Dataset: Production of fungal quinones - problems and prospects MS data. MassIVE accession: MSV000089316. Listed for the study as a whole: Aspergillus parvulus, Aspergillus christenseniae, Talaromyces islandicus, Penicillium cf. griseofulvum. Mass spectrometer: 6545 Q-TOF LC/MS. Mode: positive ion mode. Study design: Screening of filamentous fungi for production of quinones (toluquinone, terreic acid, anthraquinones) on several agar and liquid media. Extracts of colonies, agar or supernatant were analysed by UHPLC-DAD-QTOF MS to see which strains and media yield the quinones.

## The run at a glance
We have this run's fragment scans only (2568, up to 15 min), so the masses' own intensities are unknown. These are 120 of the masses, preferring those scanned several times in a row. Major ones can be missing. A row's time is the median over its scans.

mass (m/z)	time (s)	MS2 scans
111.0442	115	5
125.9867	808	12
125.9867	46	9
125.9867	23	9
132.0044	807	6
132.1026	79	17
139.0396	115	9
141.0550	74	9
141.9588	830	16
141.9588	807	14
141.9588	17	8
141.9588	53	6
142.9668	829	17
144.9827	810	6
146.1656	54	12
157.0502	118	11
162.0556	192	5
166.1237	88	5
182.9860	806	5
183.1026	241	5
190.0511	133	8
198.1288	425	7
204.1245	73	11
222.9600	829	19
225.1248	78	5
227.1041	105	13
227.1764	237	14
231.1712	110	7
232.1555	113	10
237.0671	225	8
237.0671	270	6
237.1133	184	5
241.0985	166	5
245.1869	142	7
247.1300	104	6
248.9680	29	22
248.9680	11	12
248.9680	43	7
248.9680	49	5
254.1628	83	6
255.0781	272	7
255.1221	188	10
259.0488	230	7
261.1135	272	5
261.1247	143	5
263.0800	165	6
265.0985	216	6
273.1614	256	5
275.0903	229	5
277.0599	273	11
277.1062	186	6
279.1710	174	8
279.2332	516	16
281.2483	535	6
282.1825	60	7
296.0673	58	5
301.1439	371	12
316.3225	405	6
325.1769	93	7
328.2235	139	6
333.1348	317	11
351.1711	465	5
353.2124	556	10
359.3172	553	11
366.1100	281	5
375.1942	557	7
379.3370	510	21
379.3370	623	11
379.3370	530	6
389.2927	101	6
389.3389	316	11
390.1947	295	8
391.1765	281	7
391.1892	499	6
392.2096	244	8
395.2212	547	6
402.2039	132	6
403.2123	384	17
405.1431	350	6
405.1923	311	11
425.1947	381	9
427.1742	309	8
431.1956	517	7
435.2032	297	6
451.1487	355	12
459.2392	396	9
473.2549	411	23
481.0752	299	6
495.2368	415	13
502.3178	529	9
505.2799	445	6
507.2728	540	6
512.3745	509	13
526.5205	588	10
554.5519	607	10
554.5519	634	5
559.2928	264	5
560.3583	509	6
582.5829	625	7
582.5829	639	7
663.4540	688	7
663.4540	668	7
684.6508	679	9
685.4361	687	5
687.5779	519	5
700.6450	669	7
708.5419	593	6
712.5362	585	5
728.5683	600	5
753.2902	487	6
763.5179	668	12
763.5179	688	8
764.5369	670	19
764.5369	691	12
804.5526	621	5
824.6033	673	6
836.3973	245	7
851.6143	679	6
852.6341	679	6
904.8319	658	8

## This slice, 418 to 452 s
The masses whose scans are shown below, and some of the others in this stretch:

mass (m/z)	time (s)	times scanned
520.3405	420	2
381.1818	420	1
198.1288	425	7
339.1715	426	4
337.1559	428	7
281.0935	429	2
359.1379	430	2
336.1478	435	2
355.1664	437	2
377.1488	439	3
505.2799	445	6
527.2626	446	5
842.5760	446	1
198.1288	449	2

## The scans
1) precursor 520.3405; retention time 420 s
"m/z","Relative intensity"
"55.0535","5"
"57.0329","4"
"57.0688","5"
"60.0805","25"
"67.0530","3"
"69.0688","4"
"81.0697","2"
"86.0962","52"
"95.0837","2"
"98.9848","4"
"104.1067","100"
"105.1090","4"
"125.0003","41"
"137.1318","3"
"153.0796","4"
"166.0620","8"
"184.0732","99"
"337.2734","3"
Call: LPC 18:2, C26H50NO7P, [M+H]+; lysophosphatidylcholine by its class-specific fragments.
Peaks: 55.0535 = C4H7+ | 57.0688 = C4H9+ | 60.0805 = C3H10N+ | 69.0688 = C5H9+ | 86.0962 = C5H12N+ | 98.9848 = H4O4P+ | 104.1067 = C5H14NO+ | 125.0003 = C2H6O4P+ | 166.0620 = C5H13NO3P+ | 184.0732 = C5H15NO4P+

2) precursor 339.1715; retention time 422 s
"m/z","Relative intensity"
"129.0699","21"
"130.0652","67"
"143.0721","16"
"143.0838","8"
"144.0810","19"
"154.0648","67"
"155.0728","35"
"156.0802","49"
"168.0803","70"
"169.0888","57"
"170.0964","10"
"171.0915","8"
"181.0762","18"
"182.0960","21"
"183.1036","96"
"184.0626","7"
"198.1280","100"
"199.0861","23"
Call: Ion C20H23N2O3+, likely [M+H]+ of C20H22N2O3; structure open. (p = 0.99).
Peaks: 129.0699 = C10H9+ | 130.0652 = C9H8N+ | 143.0721 = C10H9N+• | 144.0810 = C10H10N+ loss of C10H13NO3 | 154.0648 = C11H8N+ loss of C9H15NO3 | 155.0728 = C11H9N+• | 156.0802 = C11H10N+ loss of C9H13NO3 | 168.0803 = C12H10N+ loss of C8H13NO3 | 169.0888 = C12H11N+• | 170.0964 = C12H12N+ loss of C8H11NO3 | 181.0762 = C12H9N2+ loss of C8H14O3 | 182.0960 = C13H12N+ loss of C7H11NO3 | 183.1036 = C13H13N+• | 198.1280 = C14H16N+ loss of C6H7NO3 | 199.0861 = C12H11N2O+ loss of C8H12O2

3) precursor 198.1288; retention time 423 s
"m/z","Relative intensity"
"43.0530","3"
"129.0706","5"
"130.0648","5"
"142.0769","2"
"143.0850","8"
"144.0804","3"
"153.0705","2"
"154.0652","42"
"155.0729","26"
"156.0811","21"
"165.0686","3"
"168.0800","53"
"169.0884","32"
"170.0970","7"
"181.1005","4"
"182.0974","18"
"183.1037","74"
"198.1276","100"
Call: Ion formula C14H16N+; adduct and structure open. (p = 0.99).
Peaks: 129.0706 = C10H9+ loss of C4H7N | 130.0648 = C9H8N+ loss of C5H8 | 143.0850 = C11H11+ loss of C3H5N | 144.0804 = C10H10N+ loss of C4H6 | 154.0652 = C11H8N+ loss of C3H8 | 155.0729 = C11H9N+• | 156.0811 = C11H10N+ loss of C3H6 | 168.0800 = C12H10N+ loss of C2H6 | 169.0884 = C12H11N+• | 170.0970 = C12H12N+ loss of C2H4 | 181.1005 = C14H13+ loss of NH3 | 183.1037 = C13H13N+• | 198.1276 = precursor

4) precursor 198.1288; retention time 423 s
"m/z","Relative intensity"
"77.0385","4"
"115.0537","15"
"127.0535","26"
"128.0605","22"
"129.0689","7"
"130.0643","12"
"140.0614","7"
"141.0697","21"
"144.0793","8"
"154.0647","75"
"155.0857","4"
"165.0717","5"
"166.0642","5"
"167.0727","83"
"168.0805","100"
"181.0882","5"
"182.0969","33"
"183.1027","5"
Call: Ion formula C14H16N+; adduct and structure open. (p = 0.94).
Peaks: 115.0537 = C9H7+ loss of C5H9N | 127.0535 = C10H7+ loss of C4H9N | 128.0605 = C10H8+• | 129.0689 = C10H9+ loss of C4H7N | 130.0643 = C9H8N+ loss of C5H8 | 141.0697 = C11H9+ loss of C3H7N | 144.0793 = C10H10N+ loss of C4H6 | 154.0647 = C11H8N+ loss of C3H8 | 168.0805 = C12H10N+ loss of C2H6 | 182.0969 = C13H12N+ loss of CH4

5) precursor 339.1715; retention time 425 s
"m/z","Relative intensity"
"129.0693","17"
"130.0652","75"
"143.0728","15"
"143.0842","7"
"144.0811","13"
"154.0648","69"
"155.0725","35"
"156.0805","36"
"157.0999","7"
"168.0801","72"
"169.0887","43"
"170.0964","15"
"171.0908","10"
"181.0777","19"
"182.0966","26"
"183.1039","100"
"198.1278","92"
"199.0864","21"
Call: Ion C20H23N2O3+, likely [M+H]+ of C20H22N2O3; structure open. (p = 0.99).
Peaks: 129.0693 = C10H9+ | 130.0652 = C9H8N+ | 143.0728 = C10H9N+• | 143.0842 = C11H11+ loss of C9H12N2O3 | 144.0811 = C10H10N+ loss of C10H13NO3 | 154.0648 = C11H8N+ loss of C9H15NO3 | 155.0725 = C11H9N+• | 156.0805 = C11H10N+ loss of C9H13NO3 | 157.0999 = C12H13+ loss of C8H10N2O3 | 168.0801 = C12H10N+ loss of C8H13NO3 | 169.0887 = C12H11N+• | 170.0964 = C12H12N+ loss of C8H11NO3 | 182.0966 = C13H12N+ loss of C7H11NO3 | 183.1039 = C13H13N+• | 198.1278 = C14H16N+ loss of C6H7NO3 | 199.0864 = C12H11N2O+ loss of C8H12O2

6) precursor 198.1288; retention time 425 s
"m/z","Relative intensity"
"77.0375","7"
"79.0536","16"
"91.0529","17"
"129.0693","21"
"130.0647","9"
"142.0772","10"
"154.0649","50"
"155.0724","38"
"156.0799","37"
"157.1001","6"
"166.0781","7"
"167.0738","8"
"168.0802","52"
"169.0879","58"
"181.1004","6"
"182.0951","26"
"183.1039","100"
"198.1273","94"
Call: Ion formula C14H16N+; adduct and structure open. (p = 0.99).
Peaks: 77.0375 = C6H5+ loss of C8H11N | 79.0536 = C6H7+ loss of C8H9N | 91.0529 = C7H7+ loss of C7H9N | 129.0693 = C10H9+ loss of C4H7N | 130.0647 = C9H8N+ loss of C5H8 | 142.0772 = C11H10+• | 154.0649 = C11H8N+ loss of C3H8 | 155.0724 = C11H9N+• | 156.0799 = C11H10N+ loss of C3H6 | 157.1001 = C12H13+ loss of C2H3N | 168.0802 = C12H10N+ loss of C2H6 | 169.0879 = C12H11N+• | 181.1004 = C14H13+ loss of NH3 | 182.0951 = C13H12N+ loss of CH4 | 183.1039 = C13H13N+• | 198.1273 = precursor

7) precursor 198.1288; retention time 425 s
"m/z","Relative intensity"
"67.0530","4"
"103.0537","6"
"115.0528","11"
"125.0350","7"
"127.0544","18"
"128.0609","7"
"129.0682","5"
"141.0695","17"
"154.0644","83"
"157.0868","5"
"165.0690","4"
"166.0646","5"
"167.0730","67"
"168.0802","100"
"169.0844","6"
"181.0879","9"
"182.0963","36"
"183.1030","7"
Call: Ion formula C14H16N+; adduct and structure open. (p = 0.94).
Peaks: 103.0537 = C8H7+ loss of C6H9N | 115.0528 = C9H7+ loss of C5H9N | 127.0544 = C10H7+ loss of C4H9N | 129.0682 = C10H9+ loss of C4H7N | 141.0695 = C11H9+ loss of C3H7N | 154.0644 = C11H8N+ loss of C3H8 | 168.0802 = C12H10N+ loss of C2H6 | 182.0963 = C13H12N+ loss of CH4

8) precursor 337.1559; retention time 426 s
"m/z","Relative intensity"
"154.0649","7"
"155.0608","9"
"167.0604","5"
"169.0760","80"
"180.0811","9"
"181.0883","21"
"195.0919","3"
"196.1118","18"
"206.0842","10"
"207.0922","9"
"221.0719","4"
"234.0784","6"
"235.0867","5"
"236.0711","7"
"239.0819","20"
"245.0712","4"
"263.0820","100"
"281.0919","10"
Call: Ion C20H21N2O3+, likely [M+H]+ of C20H20N2O3; structure open. (p = 0.94).
Peaks: 154.0649 = C11H8N+ loss of C9H13NO3 | 155.0608 = C10H7N2+ loss of C10H14O3 | 167.0604 = C11H7N2+ loss of C9H14O3 | 169.0760 = C11H9N2+ loss of C9H12O3 | 180.0811 = C13H10N+ loss of C7H11NO3 | 181.0883 = C13H11N+• | 196.1118 = C14H14N+ loss of C6H7NO3 | 207.0922 = C14H11N2+ loss of C6H10O3 | 235.0867 = C15H11N2O+ loss of C5H10O2 | 236.0711 = C15H10NO2+ loss of C5H11NO | 239.0819 = C14H11N2O2+ loss of C6H10O | 263.0820 = C16H11N2O2+ loss of C4H10O | 281.0919 = C16H13N2O3+ loss of C4H8

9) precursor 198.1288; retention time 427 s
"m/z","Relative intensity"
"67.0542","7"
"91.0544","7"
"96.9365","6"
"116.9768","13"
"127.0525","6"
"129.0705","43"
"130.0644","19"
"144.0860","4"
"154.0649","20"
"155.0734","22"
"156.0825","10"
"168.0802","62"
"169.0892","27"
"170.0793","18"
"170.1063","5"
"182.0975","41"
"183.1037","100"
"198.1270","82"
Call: Ion formula C14H16N+; adduct and structure open. (p = 0.99).
Peaks: 67.0542 = C5H7+ loss of C9H9N | 91.0544 = C7H7+ loss of C7H9N | 129.0705 = C10H9+ loss of C4H7N | 130.0644 = C9H8N+ loss of C5H8 | 154.0649 = C11H8N+ loss of C3H8 | 155.0734 = C11H9N+• | 168.0802 = C12H10N+ loss of C2H6 | 169.0892 = C12H11N+• | 183.1037 = C13H13N+• | 198.1270 = precursor

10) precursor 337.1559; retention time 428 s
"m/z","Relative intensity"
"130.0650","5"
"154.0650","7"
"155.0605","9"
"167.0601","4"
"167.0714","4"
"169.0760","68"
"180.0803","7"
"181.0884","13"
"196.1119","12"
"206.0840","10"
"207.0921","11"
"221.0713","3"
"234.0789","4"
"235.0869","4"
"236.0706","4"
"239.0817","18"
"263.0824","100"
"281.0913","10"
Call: Ion C20H21N2O3+, likely [M+H]+ of C20H20N2O3; structure open. (p = 0.94).
Peaks: 130.0650 = C9H8N+ | 154.0650 = C11H8N+ loss of C9H13NO3 | 155.0605 = C10H7N2+ loss of C10H14O3 | 169.0760 = C11H9N2+ loss of C9H12O3 | 180.0803 = C13H10N+ loss of C7H11NO3 | 181.0884 = C13H11N+• | 196.1119 = C14H14N+ loss of C6H7NO3 | 206.0840 = C14H10N2+• | 207.0921 = C14H11N2+ loss of C6H10O3 | 235.0869 = C15H11N2O+ loss of C5H10O2 | 236.0706 = C15H10NO2+ loss of C5H11NO | 239.0817 = C14H11N2O2+ loss of C6H10O | 263.0824 = C16H11N2O2+ loss of C4H10O | 281.0913 = C16H13N2O3+ loss of C4H8

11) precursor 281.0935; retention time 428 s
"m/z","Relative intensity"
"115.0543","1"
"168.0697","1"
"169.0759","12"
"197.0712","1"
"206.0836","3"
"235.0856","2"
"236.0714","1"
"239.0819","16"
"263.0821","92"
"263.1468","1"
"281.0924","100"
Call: Ion formula C16H13N2O3+; adduct and structure open. (p = 0.99).
Peaks: 169.0759 = C11H9N2+ loss of C5H4O3 | 239.0819 = C14H11N2O2+ loss of C2H2O | 263.0821 = C16H11N2O2+ loss of H2O | 281.0924 = precursor

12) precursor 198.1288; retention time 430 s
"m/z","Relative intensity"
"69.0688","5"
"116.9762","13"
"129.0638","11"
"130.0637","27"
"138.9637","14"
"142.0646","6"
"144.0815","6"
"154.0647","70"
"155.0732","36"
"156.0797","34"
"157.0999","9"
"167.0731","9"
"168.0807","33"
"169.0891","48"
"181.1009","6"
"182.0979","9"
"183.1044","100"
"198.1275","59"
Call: Ion formula C14H16N+; adduct and structure open. (p = 0.99).
Peaks: 69.0688 = C5H9+ loss of C9H7N | 130.0637 = C9H8N+ loss of C5H8 | 142.0646 = C10H8N+ loss of C4H8 | 144.0815 = C10H10N+ loss of C4H6 | 154.0647 = C11H8N+ loss of C3H8 | 155.0732 = C11H9N+• | 156.0797 = C11H10N+ loss of C3H6 | 157.0999 = C12H13+ loss of C2H3N | 168.0807 = C12H10N+ loss of C2H6 | 169.0891 = C12H11N+• | 181.1009 = C14H13+ loss of NH3 | 183.1044 = C13H13N+• | 198.1275 = precursor

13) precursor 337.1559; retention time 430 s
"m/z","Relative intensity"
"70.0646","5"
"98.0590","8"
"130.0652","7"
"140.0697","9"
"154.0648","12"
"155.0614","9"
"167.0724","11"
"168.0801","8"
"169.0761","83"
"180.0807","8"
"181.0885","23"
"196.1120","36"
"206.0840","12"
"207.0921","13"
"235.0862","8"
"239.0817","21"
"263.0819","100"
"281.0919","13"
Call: Ion C20H21N2O3+, likely [M+H]+ of C20H20N2O3; structure open. (p = 0.94).
Peaks: 70.0646 = C4H8N+ | 98.0590 = C5H8NO+ | 130.0652 = C9H8N+ | 140.0697 = C7H10NO2+ loss of C13H11NO | 154.0648 = C11H8N+ loss of C9H13NO3 | 167.0724 = C12H9N+• | 168.0801 = C12H10N+ loss of C8H11NO3 | 169.0761 = C11H9N2+ loss of C9H12O3 | 180.0807 = C13H10N+ loss of C7H11NO3 | 181.0885 = C13H11N+• | 196.1120 = C14H14N+ loss of C6H7NO3 | 206.0840 = C14H10N2+• | 207.0921 = C14H11N2+ loss of C6H10O3 | 235.0862 = C15H11N2O+ loss of C5H10O2 | 239.0817 = C14H11N2O2+ loss of C6H10O | 263.0819 = C16H11N2O2+ loss of C4H10O | 281.0919 = C16H13N2O3+ loss of C4H8

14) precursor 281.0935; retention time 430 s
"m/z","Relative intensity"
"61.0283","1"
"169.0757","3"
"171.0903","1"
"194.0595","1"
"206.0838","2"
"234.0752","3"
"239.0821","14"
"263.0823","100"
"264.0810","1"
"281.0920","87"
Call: Ion C16H13N2O3+, likely [M+H]+ of C16H12N2O3; structure open. (p = 0.99).
Peaks: 239.0821 = C14H11N2O2+ loss of C2H2O | 263.0823 = C16H11N2O2+ loss of H2O | 281.0920 = precursor

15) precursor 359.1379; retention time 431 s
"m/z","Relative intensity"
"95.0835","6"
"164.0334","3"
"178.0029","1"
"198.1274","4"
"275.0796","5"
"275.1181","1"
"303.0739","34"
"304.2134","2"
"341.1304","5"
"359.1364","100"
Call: Ion C20H20N2NaO3+, likely [M+Na]+ of C20H20N2O3; structure open. This ion alone may not settle the call. (p = 0.88).
Peaks: 164.0334 = C8H6NO3+ loss of C12H14NNa | 198.1274 = C14H16N+ loss of C6H4NNaO3 | 303.0739 = C16H12N2NaO3+ loss of C4H8 | 359.1364 = precursor

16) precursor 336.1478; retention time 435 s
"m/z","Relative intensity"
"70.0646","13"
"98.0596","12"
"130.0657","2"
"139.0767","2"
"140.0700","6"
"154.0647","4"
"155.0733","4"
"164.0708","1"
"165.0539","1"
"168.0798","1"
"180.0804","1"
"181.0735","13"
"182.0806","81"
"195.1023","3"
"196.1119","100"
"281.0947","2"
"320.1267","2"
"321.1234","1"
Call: Low-mass fragments fit 70.0646 C4H8N+. Ranked ion formulas (unconfirmed): C17H22NO6+, score 0.36. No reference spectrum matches.

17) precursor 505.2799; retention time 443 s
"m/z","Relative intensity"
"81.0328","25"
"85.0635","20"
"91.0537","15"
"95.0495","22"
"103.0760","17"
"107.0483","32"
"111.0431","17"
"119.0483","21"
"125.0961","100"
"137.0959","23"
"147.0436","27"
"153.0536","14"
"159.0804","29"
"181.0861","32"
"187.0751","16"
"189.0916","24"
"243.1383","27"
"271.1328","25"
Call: Best ion formula, uncertain: C28H41O8+. This ion alone may not settle the call. (p = 0.79).
Peaks: 81.0328 = C5H5O+ | 85.0635 = C5H9O+ | 91.0537 = C7H7+ | 95.0495 = C6H7O+ | 103.0760 = C5H11O2+ | 107.0483 = C7H7O+ | 111.0431 = C6H7O2+ | 119.0483 = C8H7O+ | 125.0961 = C8H13O+ | 137.0959 = C9H13O+ | 147.0436 = C9H7O2+ | 153.0536 = C8H9O3+ | 159.0804 = C11H11O+ | 181.0861 = C10H13O3+ | 187.0751 = C12H11O2+ | 189.0916 = C12H13O2+ | 243.1383 = C16H19O2+ | 271.1328 = C17H19O3+

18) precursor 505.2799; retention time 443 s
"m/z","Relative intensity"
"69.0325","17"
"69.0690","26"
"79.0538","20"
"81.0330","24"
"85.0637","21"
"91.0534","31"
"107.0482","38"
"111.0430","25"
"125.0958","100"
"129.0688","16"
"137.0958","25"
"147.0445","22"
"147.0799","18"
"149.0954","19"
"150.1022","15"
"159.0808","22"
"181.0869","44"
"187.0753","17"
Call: Best ion formula, uncertain: C28H41O8+. This ion alone may not settle the call. (p = 0.74).
Peaks: 69.0325 = C4H5O+ | 69.0690 = C5H9+ | 79.0538 = C6H7+ | 81.0330 = C5H5O+ | 85.0637 = C5H9O+ | 91.0534 = C7H7+ | 107.0482 = C7H7O+ | 111.0430 = C6H7O2+ | 125.0958 = C8H13O+ | 129.0688 = C10H9+ | 137.0958 = C9H13O+ | 147.0445 = C9H7O2+ | 147.0799 = C10H11O+ | 149.0954 = C10H13O+ | 150.1022 = C10H14O+• | 159.0808 = C11H11O+ | 187.0753 = C12H11O2+

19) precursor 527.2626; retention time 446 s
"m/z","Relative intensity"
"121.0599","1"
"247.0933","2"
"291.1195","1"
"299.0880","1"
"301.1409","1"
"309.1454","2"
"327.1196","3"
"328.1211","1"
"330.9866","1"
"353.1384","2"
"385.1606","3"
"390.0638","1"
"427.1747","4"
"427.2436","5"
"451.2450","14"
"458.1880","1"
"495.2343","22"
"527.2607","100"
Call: Ion C28H40NaO8+, likely [M+Na]+ of C28H40O8; structure open. (p = 0.71).
Peaks: 247.0933 = C12H16NaO4+ | 299.0880 = C15H16NaO5+ | 495.2343 = C27H36NaO7+ loss of CH4O | 527.2607 = precursor

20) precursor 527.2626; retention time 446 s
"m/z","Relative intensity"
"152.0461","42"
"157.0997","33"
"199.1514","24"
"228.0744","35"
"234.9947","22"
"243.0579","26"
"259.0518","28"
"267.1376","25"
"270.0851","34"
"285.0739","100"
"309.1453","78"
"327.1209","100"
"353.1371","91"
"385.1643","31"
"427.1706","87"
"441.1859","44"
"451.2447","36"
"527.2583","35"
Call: Best ion formula, uncertain: C28H40NaO8+. This scan alone may not settle the call. (p = 0.88).
Peaks: 152.0461 = C8H8O3+• | 157.0997 = C12H13+ | 228.0744 = C12H13NaO3+• | 267.1376 = C18H19O2+ | 270.0851 = C14H15NaO4+• | 353.1371 = C19H22NaO5+ loss of C9H18O3 | 385.1643 = C22H25O6+ | 427.1706 = C22H28NaO7+ loss of C6H12O | 441.1859 = C23H30NaO7+ loss of C5H10O | 527.2583 = precursor

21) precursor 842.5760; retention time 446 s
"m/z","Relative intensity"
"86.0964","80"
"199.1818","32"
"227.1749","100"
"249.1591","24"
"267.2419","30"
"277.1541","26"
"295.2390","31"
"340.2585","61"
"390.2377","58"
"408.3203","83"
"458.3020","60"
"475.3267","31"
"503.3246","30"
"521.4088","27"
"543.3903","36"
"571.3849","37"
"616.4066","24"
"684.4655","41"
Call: Ion C45H76N7O8+, likely [M+H]+ of C45H75N7O8; structure open. (p = 0.93). Likely class: Carboxylic acids and derivatives.
Peaks: 86.0964 = C5H12N+ | 227.1749 = C12H23N2O2+ | 249.1591 = C14H21N2O2+ | 267.2419 = C16H31N2O+ | 277.1541 = C15H21N2O3+ | 340.2585 = C18H34N3O3+ | 408.3203 = C23H42N3O3+ | 521.4088 = C34H53N2O2+ | 571.3849 = C32H51N4O5+ | 616.4066 = C33H54N5O6+

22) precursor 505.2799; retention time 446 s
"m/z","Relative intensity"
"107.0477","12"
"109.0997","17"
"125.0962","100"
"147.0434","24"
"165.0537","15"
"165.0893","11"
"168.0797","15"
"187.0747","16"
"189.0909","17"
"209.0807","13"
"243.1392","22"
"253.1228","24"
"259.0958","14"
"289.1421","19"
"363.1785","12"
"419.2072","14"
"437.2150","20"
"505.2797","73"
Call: Comes out with scan 19, and together they fit one molecule, C28H40O8, as [M+Na]+ there and [M+H]+ here. The ion is then C28H41O8+.
Peaks: 107.0477 = C7H7O+ | 109.0997 = C8H13+ | 125.0962 = C8H13O+ | 147.0434 = C9H7O2+ | 165.0537 = C9H9O3+ | 165.0893 = C10H13O2+ | 187.0747 = C12H11O2+ | 189.0909 = C12H13O2+ | 209.0807 = C11H13O4+ | 253.1228 = C17H17O2+ | 259.0958 = C15H15O4+ | 289.1421 = C17H21O4+ | 363.1785 = C20H27O6+ loss of C8H14O2 | 419.2072 = C23H31O7+ loss of C5H10O | 437.2150 = C23H33O8+ loss of C5H8 | 505.2797 = precursor

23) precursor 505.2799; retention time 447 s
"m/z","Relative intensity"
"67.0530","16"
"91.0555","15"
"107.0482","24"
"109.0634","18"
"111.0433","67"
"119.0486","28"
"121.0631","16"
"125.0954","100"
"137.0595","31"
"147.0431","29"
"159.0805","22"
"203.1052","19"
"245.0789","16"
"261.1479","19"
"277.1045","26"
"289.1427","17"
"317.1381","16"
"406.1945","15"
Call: Comes out with scan 19, and the two masses fit one molecule, C28H40O8, as [M+Na]+ there and [M+H]+ here. So this ion is probably C28H41O8+.
Peaks: 67.0530 = C5H7+ | 107.0482 = C7H7O+ | 109.0634 = C7H9O+ | 111.0433 = C6H7O2+ | 119.0486 = C8H7O+ | 125.0954 = C8H13O+ | 137.0595 = C8H9O2+ | 147.0431 = C9H7O2+ | 159.0805 = C11H11O+ | 203.1052 = C13H15O2+ | 245.0789 = C14H13O4+ | 261.1479 = C16H21O3+ | 277.1045 = C15H17O5+ | 289.1427 = C17H21O4+ | 317.1381 = C18H21O5+ loss of C10H20O3 | 406.1945 = C22H30O7+•

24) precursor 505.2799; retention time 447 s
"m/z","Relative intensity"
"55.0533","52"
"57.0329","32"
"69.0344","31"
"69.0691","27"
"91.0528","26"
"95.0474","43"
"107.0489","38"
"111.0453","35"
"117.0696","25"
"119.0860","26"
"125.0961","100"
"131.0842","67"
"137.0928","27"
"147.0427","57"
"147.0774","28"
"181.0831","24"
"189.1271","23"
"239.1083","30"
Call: Comes out with scan 19, and the two masses fit one molecule, C28H40O8, as [M+Na]+ there and [M+H]+ here. So this ion is probably C28H41O8+.
Peaks: 55.0533 = C4H7+ | 57.0329 = C3H5O+ | 69.0344 = C4H5O+ | 69.0691 = C5H9+ | 91.0528 = C7H7+ | 107.0489 = C7H7O+ | 117.0696 = C9H9+ | 119.0860 = C9H11+ | 125.0961 = C8H13O+ | 131.0842 = C10H11+ | 147.0427 = C9H7O2+ | 189.1271 = C13H17O+

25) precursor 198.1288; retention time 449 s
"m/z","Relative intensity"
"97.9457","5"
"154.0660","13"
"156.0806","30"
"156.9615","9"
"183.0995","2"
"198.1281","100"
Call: Ion C14H16N+, likely [M+H]+ of C14H15N; structure open. (p = 0.90).
Peaks: 156.0806 = C11H10N+ loss of C3H6 | 198.1281 = precursor
Ranked candidates: 2-phenyl-5-propan-2-ylpyridine, CC(C)c1ccc(-c2ccccc2)nc1 as [M+H]+ 10% | 4-phenyl-1-propylpyridin-1-ium, CCC[n+]1ccc(-c2ccccc2)cc1 as [M]+ 4% | none of these 86%

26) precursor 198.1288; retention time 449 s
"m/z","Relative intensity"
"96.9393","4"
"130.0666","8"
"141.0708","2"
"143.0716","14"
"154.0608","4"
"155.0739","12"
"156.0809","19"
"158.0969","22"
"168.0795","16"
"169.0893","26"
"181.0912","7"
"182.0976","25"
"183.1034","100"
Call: Ion formula C14H16N+; adduct and structure open. (p = 0.99).
Peaks: 143.0716 = C10H9N+• | 156.0809 = C11H10N+ loss of C3H6 | 158.0969 = C11H12N+ loss of C3H4 | 168.0795 = C12H10N+ loss of C2H6 | 169.0893 = C12H11N+• | 183.1034 = C13H13N+•

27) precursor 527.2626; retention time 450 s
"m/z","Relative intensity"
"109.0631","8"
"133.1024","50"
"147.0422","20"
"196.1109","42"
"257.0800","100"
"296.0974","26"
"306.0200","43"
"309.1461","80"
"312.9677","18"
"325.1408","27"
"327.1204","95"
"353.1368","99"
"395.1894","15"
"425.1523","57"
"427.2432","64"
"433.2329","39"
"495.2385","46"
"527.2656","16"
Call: Best ion formula, uncertain: C28H40NaO8+. This scan alone may not settle the call. (p = 0.87).
Peaks: 109.0631 = C5H10NaO+ | 147.0422 = C7H8NaO2+ | 257.0800 = C15H13O4+ | 353.1368 = C19H22NaO5+ loss of C9H18O3 | 427.2432 = C24H36NaO5+ loss of C4H4O3 | 527.2656 = precursor

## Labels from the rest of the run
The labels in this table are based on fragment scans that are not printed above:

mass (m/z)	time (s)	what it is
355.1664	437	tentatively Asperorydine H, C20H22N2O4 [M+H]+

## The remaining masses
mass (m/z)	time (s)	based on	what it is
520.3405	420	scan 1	LPC 18:2, C26H50NO7P [M+H]+
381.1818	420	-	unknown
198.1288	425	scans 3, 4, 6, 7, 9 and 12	C14H16N+
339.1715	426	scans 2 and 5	probably C20H22N2O3 [M+H]+
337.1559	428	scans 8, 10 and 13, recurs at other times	probably C20H20N2O3 [M+H]+ (perhaps background, or a peak's tail)
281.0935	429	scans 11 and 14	probably C16H12N2O3 [M+H]+
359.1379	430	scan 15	probably C20H20N2O3 [M+Na]+
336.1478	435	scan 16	unknown
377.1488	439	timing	probably [M+Na]+ of the molecule that gives 355.1664 (tentatively Asperorydine H)
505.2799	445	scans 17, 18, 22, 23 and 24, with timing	probably [M+H]+ of the molecule that gives 527.2626 (C28H40O8)
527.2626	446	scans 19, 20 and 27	probably C28H40O8 [M+Na]+
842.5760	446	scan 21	probably C45H75N7O8 [M+H]+
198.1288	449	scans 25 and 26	probably C14H15N [M+H]+

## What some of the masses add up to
- At 437 s, 2 masses probably come from one molecule, tentatively Asperorydine H (C20H22N2O4): 355.1664 [M+H]+ and 377.1488 [M+Na]+.
- At 446 s, 2 masses probably come from one molecule, C28H40O8: 527.2626 [M+Na]+ and 505.2799 [M+H]+.